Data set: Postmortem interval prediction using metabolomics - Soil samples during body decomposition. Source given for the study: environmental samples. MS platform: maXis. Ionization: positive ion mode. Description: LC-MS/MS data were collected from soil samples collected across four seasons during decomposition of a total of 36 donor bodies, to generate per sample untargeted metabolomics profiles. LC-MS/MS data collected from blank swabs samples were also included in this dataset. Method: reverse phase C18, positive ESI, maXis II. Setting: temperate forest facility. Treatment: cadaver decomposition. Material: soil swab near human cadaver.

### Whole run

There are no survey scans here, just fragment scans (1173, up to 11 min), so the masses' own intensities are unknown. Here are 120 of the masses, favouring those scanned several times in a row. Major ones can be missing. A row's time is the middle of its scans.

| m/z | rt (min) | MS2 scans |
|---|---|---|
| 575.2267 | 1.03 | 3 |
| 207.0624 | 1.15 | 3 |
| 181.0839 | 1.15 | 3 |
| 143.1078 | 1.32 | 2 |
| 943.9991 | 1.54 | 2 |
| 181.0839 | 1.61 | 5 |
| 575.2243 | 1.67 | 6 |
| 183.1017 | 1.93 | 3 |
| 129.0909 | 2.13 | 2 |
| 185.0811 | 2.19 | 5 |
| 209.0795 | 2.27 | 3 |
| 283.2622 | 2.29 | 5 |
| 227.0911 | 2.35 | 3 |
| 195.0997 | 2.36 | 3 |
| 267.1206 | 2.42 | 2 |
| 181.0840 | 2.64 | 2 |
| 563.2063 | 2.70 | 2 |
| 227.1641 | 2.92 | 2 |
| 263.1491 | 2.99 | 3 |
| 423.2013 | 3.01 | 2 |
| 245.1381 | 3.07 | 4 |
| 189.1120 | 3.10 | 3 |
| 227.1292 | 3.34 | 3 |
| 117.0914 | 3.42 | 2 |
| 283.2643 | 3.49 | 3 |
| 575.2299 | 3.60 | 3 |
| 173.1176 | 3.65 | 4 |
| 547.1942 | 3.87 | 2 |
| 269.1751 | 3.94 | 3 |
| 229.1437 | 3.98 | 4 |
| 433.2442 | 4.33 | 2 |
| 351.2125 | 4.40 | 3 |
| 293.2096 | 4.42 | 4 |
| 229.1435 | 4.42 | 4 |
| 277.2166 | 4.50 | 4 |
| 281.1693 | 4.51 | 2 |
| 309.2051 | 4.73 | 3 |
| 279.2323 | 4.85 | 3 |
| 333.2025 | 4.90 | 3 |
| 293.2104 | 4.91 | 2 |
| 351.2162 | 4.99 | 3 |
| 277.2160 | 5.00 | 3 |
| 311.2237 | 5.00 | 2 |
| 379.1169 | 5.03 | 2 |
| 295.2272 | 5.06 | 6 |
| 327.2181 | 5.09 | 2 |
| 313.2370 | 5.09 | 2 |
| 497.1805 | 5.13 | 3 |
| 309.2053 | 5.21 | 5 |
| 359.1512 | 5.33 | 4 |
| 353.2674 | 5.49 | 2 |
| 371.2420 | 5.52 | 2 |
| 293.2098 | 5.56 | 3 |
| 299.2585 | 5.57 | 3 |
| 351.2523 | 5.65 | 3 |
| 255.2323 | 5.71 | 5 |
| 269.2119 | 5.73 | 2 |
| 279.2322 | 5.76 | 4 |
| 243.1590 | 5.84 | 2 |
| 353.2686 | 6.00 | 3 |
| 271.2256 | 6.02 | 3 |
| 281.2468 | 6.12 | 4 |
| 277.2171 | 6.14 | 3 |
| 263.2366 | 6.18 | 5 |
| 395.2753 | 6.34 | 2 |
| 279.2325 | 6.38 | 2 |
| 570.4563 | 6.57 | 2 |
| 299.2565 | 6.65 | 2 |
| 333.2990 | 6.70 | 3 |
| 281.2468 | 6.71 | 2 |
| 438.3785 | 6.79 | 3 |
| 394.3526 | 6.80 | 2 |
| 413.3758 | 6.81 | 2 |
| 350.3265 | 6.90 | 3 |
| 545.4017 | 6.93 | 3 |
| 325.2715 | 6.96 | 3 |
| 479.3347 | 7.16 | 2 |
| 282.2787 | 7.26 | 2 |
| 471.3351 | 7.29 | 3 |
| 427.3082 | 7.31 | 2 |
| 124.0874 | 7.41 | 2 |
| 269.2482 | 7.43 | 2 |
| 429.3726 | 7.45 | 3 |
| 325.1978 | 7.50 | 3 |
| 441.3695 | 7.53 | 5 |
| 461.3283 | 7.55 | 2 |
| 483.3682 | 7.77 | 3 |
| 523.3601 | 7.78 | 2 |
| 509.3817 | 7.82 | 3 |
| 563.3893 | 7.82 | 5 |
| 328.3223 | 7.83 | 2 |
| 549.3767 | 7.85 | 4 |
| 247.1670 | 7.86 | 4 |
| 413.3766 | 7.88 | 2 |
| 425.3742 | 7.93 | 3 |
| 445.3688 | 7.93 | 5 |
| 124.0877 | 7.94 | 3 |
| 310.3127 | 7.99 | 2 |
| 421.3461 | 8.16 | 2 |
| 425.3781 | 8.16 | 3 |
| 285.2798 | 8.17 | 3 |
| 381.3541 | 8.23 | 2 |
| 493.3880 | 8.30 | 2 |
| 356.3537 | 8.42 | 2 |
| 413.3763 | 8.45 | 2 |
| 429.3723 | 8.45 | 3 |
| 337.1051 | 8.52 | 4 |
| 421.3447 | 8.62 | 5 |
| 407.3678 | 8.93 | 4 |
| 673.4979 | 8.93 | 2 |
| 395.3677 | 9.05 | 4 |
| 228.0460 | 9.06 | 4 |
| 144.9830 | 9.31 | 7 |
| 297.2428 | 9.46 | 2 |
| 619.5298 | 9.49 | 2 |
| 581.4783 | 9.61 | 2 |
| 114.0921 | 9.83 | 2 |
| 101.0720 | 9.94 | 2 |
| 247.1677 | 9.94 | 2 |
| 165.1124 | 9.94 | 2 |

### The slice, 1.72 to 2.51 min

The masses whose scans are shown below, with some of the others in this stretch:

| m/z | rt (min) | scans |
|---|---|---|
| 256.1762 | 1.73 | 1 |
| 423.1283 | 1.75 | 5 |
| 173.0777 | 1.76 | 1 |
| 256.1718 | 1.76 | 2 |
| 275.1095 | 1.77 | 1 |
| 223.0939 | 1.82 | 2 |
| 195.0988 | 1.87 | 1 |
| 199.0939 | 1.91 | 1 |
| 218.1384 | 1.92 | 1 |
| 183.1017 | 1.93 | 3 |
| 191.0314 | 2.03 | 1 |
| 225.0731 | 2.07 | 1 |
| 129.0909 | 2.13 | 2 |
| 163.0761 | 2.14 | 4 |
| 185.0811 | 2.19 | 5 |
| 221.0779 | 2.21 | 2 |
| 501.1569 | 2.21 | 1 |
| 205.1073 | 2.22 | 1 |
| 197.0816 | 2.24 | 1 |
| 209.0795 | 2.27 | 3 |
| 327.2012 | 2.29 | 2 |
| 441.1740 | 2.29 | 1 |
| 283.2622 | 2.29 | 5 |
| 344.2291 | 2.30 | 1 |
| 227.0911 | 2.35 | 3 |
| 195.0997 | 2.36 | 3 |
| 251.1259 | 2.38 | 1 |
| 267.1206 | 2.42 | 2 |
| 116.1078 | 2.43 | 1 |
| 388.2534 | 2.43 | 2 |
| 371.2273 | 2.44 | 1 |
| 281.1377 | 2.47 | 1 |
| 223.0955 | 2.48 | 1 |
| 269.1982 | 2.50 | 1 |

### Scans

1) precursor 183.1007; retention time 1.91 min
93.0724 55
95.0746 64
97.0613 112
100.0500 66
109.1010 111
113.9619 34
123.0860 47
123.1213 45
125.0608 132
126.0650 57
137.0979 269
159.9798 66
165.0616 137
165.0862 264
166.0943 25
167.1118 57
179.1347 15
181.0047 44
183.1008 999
Ion formula C10H15O3+; adduct and structure open.

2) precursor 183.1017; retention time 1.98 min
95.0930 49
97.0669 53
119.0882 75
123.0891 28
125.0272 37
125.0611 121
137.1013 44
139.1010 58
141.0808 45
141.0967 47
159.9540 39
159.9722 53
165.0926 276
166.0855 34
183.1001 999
Likely formula C10H14O3 ([M+H]+, ion C10H15O3+).

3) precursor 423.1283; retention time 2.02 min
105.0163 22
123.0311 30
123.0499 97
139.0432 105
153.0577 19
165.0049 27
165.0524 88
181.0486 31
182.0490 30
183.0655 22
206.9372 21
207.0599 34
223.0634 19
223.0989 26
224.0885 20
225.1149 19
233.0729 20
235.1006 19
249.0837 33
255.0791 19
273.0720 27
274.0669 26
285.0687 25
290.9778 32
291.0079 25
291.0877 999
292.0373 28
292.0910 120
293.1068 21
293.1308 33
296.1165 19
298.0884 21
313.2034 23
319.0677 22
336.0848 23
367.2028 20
Likely formula C20H22O10 ([M+H]+, ion C20H23O10+). A better scan would help confirm this. Confidence 0.83.
Ranked candidates for C20H22O10 [M+H]+:
  OCC1OC(Oc2cc(O)c3c(c2)OC(c2ccc(O)c(O)c2)C(O)C3)C(O)C1O (0.12)
  Oc1ccc(C2Oc3cc(OC4OCC(O)C(O)C4O)cc(O)c3CC2O)cc1O (0.08)
  OCC1OC(OC2Cc3c(O)cc(O)cc3OC2c2ccc(O)c(O)c2)C(O)C1O (0.06)
  other (0.74)
Annotated peaks:
  291.0877 C15H15O6+ (loss of C5H8O4)

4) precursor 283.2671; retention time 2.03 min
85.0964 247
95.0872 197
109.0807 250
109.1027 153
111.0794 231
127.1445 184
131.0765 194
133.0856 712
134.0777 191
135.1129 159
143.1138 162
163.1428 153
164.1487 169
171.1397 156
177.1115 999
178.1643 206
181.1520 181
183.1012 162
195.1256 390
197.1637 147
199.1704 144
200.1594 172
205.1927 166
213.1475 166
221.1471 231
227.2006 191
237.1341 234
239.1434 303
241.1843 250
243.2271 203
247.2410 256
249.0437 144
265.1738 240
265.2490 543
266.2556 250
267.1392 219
Small ions: 171.1397 C10H19O2+, 109.1027 C8H13+, 95.0872 C7H11+. Formula: undetermined. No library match.

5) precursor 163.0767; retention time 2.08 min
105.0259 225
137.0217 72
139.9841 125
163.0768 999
Ion formula probably C10H11O2+. A better scan would help confirm this.

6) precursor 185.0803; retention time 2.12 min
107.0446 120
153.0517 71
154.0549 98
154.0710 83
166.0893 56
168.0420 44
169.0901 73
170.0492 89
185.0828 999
Ion formula probably C9H13O4+. A better scan would help confirm this.

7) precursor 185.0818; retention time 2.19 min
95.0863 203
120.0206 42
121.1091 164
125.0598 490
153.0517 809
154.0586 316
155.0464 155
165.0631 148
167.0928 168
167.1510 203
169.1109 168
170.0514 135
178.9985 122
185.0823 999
Likely formula C9H12O4 ([M+H]+, ion C9H13O4+).

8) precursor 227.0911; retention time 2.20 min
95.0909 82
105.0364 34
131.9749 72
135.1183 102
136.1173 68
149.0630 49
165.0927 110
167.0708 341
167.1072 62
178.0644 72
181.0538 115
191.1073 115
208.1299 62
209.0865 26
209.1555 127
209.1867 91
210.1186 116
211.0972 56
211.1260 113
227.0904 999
Ion formula probably C11H15O5+. A better scan would help confirm this.

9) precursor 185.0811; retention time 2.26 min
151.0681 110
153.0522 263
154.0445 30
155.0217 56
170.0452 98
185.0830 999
Ion formula C9H13O4+; adduct and structure open. A better scan would help confirm this.

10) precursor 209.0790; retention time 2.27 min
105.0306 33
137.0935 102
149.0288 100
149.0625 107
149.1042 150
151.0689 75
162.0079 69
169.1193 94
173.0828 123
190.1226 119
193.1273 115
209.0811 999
Ion formula probably C11H13O4+. A better scan would help confirm this.

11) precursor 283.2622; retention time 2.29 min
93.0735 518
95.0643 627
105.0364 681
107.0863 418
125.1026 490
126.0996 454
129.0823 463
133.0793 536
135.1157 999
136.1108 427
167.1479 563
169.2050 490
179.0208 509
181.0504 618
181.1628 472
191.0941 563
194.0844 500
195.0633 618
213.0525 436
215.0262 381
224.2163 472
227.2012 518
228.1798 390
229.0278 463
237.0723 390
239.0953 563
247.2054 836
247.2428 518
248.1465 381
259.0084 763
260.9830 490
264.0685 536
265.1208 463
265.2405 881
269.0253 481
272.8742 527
Ion formula probably C18H35O2+. Some main peaks are unassigned, so the spectrum may be mixed.

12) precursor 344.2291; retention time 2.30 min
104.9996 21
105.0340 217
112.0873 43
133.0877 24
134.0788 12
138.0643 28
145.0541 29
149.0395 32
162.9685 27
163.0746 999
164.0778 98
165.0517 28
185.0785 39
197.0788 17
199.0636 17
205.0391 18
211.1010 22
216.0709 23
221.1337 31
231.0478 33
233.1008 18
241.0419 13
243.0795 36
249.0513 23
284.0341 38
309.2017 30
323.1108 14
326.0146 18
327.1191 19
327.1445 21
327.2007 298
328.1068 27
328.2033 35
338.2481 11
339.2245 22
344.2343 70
Likely heptaethylene glycol, OCCOCCOCCOCCOCCOCCOCCO (C14H30O8, [M+NH4]+). A better scan would help confirm this. Confidence 0.83.
Ranked candidates for C14H30O8 [M+NH4]+:
  heptaethylene glycol, OCCOCCOCCOCCOCCOCCOCCO (0.83)
  other (0.17)
Annotated peaks:
  327.2007 C14H31O8+ (loss of NH3)
  163.0746 C10H11O2+
  105.0340 C7H5O+

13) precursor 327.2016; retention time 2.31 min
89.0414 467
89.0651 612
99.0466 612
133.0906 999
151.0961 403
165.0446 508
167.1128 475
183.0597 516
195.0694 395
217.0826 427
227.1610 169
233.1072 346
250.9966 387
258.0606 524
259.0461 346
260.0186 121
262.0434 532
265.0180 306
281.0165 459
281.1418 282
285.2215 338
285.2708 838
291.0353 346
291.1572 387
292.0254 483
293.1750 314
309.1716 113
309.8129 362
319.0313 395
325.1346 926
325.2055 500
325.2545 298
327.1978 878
Elutes with scan 12, and together they fit one molecule, C14H30O8, as [M+NH4]+ there and [M+H]+ here. That would make the ion C14H31O8+.

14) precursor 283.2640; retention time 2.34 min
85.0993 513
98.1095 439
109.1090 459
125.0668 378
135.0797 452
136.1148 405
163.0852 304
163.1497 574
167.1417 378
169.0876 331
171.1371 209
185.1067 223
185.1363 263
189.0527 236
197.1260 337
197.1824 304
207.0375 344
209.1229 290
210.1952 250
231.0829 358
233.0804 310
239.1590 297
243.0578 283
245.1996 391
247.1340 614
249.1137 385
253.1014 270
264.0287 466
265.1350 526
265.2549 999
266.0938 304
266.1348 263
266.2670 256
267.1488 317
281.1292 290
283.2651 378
Ion formula probably C18H35O2+. A better scan would help confirm this. Some main peaks are unassigned, so the spectrum may be mixed.

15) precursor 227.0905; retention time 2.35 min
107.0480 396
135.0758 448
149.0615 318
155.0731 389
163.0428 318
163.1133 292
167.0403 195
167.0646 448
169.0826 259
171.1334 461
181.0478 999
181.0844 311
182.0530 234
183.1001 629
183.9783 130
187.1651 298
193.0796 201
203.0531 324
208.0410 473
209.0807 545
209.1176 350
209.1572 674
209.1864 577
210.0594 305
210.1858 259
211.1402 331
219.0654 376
Precursor loses H2O to 209.0807, CO2 to 183.1001, CH2O2 to 181.0844, C2H6O to 181.0478. Formula: undetermined. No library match.

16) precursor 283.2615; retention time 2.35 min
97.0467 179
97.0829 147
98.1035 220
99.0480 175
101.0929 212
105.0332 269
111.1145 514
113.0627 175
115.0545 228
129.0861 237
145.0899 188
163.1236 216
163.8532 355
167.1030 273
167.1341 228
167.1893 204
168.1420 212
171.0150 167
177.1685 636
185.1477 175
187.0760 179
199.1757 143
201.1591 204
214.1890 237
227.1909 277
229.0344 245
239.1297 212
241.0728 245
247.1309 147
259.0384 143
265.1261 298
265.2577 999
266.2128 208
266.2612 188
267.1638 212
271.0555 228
Ion formula probably C18H35O2+. A better scan would help confirm this.

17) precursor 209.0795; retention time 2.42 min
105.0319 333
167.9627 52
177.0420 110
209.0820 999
Ion formula probably C11H13O4+. Confidence 0.52.
Ranked candidates for C11H12O4 [M+H]+:
  2-benzoyloxy-2-methylpropanoic acid, CC(C)(OC(=O)c1ccccc1)C(=O)O (0.16)
  other (0.84)
Annotated peaks:
  209.0820 C11H13O4+ precursor
  105.0319 C7H5O+ (loss of C4H8O3)

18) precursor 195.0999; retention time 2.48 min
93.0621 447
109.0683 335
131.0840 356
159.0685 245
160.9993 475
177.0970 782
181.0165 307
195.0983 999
Ion formula probably C11H15O3+. A better scan would help confirm this.

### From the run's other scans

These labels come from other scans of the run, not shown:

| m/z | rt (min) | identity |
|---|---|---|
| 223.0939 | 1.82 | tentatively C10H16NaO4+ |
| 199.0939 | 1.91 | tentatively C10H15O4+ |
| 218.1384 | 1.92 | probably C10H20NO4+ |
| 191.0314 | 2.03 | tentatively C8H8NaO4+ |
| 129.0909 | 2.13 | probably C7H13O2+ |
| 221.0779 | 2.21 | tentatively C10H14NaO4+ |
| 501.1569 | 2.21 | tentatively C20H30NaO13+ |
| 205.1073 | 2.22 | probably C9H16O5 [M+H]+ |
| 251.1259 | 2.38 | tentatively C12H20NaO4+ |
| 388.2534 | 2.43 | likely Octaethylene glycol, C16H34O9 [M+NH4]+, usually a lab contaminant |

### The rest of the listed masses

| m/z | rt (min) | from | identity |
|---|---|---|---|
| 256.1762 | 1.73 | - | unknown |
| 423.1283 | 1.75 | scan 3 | probably C20H22O10 [M+H]+ |
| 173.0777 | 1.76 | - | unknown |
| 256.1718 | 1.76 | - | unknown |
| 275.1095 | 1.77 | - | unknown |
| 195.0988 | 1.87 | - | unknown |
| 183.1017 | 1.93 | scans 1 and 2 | probably C10H14O3 [M+H]+ |
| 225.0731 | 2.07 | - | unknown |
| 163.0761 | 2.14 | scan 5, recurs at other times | tentatively C10H11O2+ (perhaps background, or a peak's tail) |
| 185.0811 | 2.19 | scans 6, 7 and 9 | probably C9H12O4 [M+H]+ |
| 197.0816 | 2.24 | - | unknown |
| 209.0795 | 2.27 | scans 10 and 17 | tentatively C11H13O4+ |
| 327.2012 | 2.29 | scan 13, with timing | probably [M+H]+ of the molecule that gives 344.2291 (likely heptaethylene glycol), usually a lab contaminant |
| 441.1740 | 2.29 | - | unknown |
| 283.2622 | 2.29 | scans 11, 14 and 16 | tentatively C18H35O2+ (the spectrum may be mixed) |
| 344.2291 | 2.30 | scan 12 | likely heptaethylene glycol, C14H30O8 [M+NH4]+, usually a lab contaminant |
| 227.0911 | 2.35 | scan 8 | tentatively C11H15O5+ |
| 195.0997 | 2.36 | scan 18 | tentatively C11H15O3+ |
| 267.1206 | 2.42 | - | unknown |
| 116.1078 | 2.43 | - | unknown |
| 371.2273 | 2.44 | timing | probably [M+H]+ of the molecule that gives 388.2534 (likely Octaethylene glycol), usually a lab contaminant |
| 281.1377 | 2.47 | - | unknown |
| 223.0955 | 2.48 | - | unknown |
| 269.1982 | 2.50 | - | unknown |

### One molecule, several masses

- At 2.30 min, 2 masses probably come from one molecule, likely heptaethylene glycol (C14H30O8), usually a lab contaminant: 344.2291 [M+NH4]+ and 327.2012 [M+H]+.
- At 2.43 min, 2 masses probably come from one molecule, likely Octaethylene glycol (C16H34O9), usually a lab contaminant: 388.2534 [M+NH4]+ and 371.2273 [M+H]+.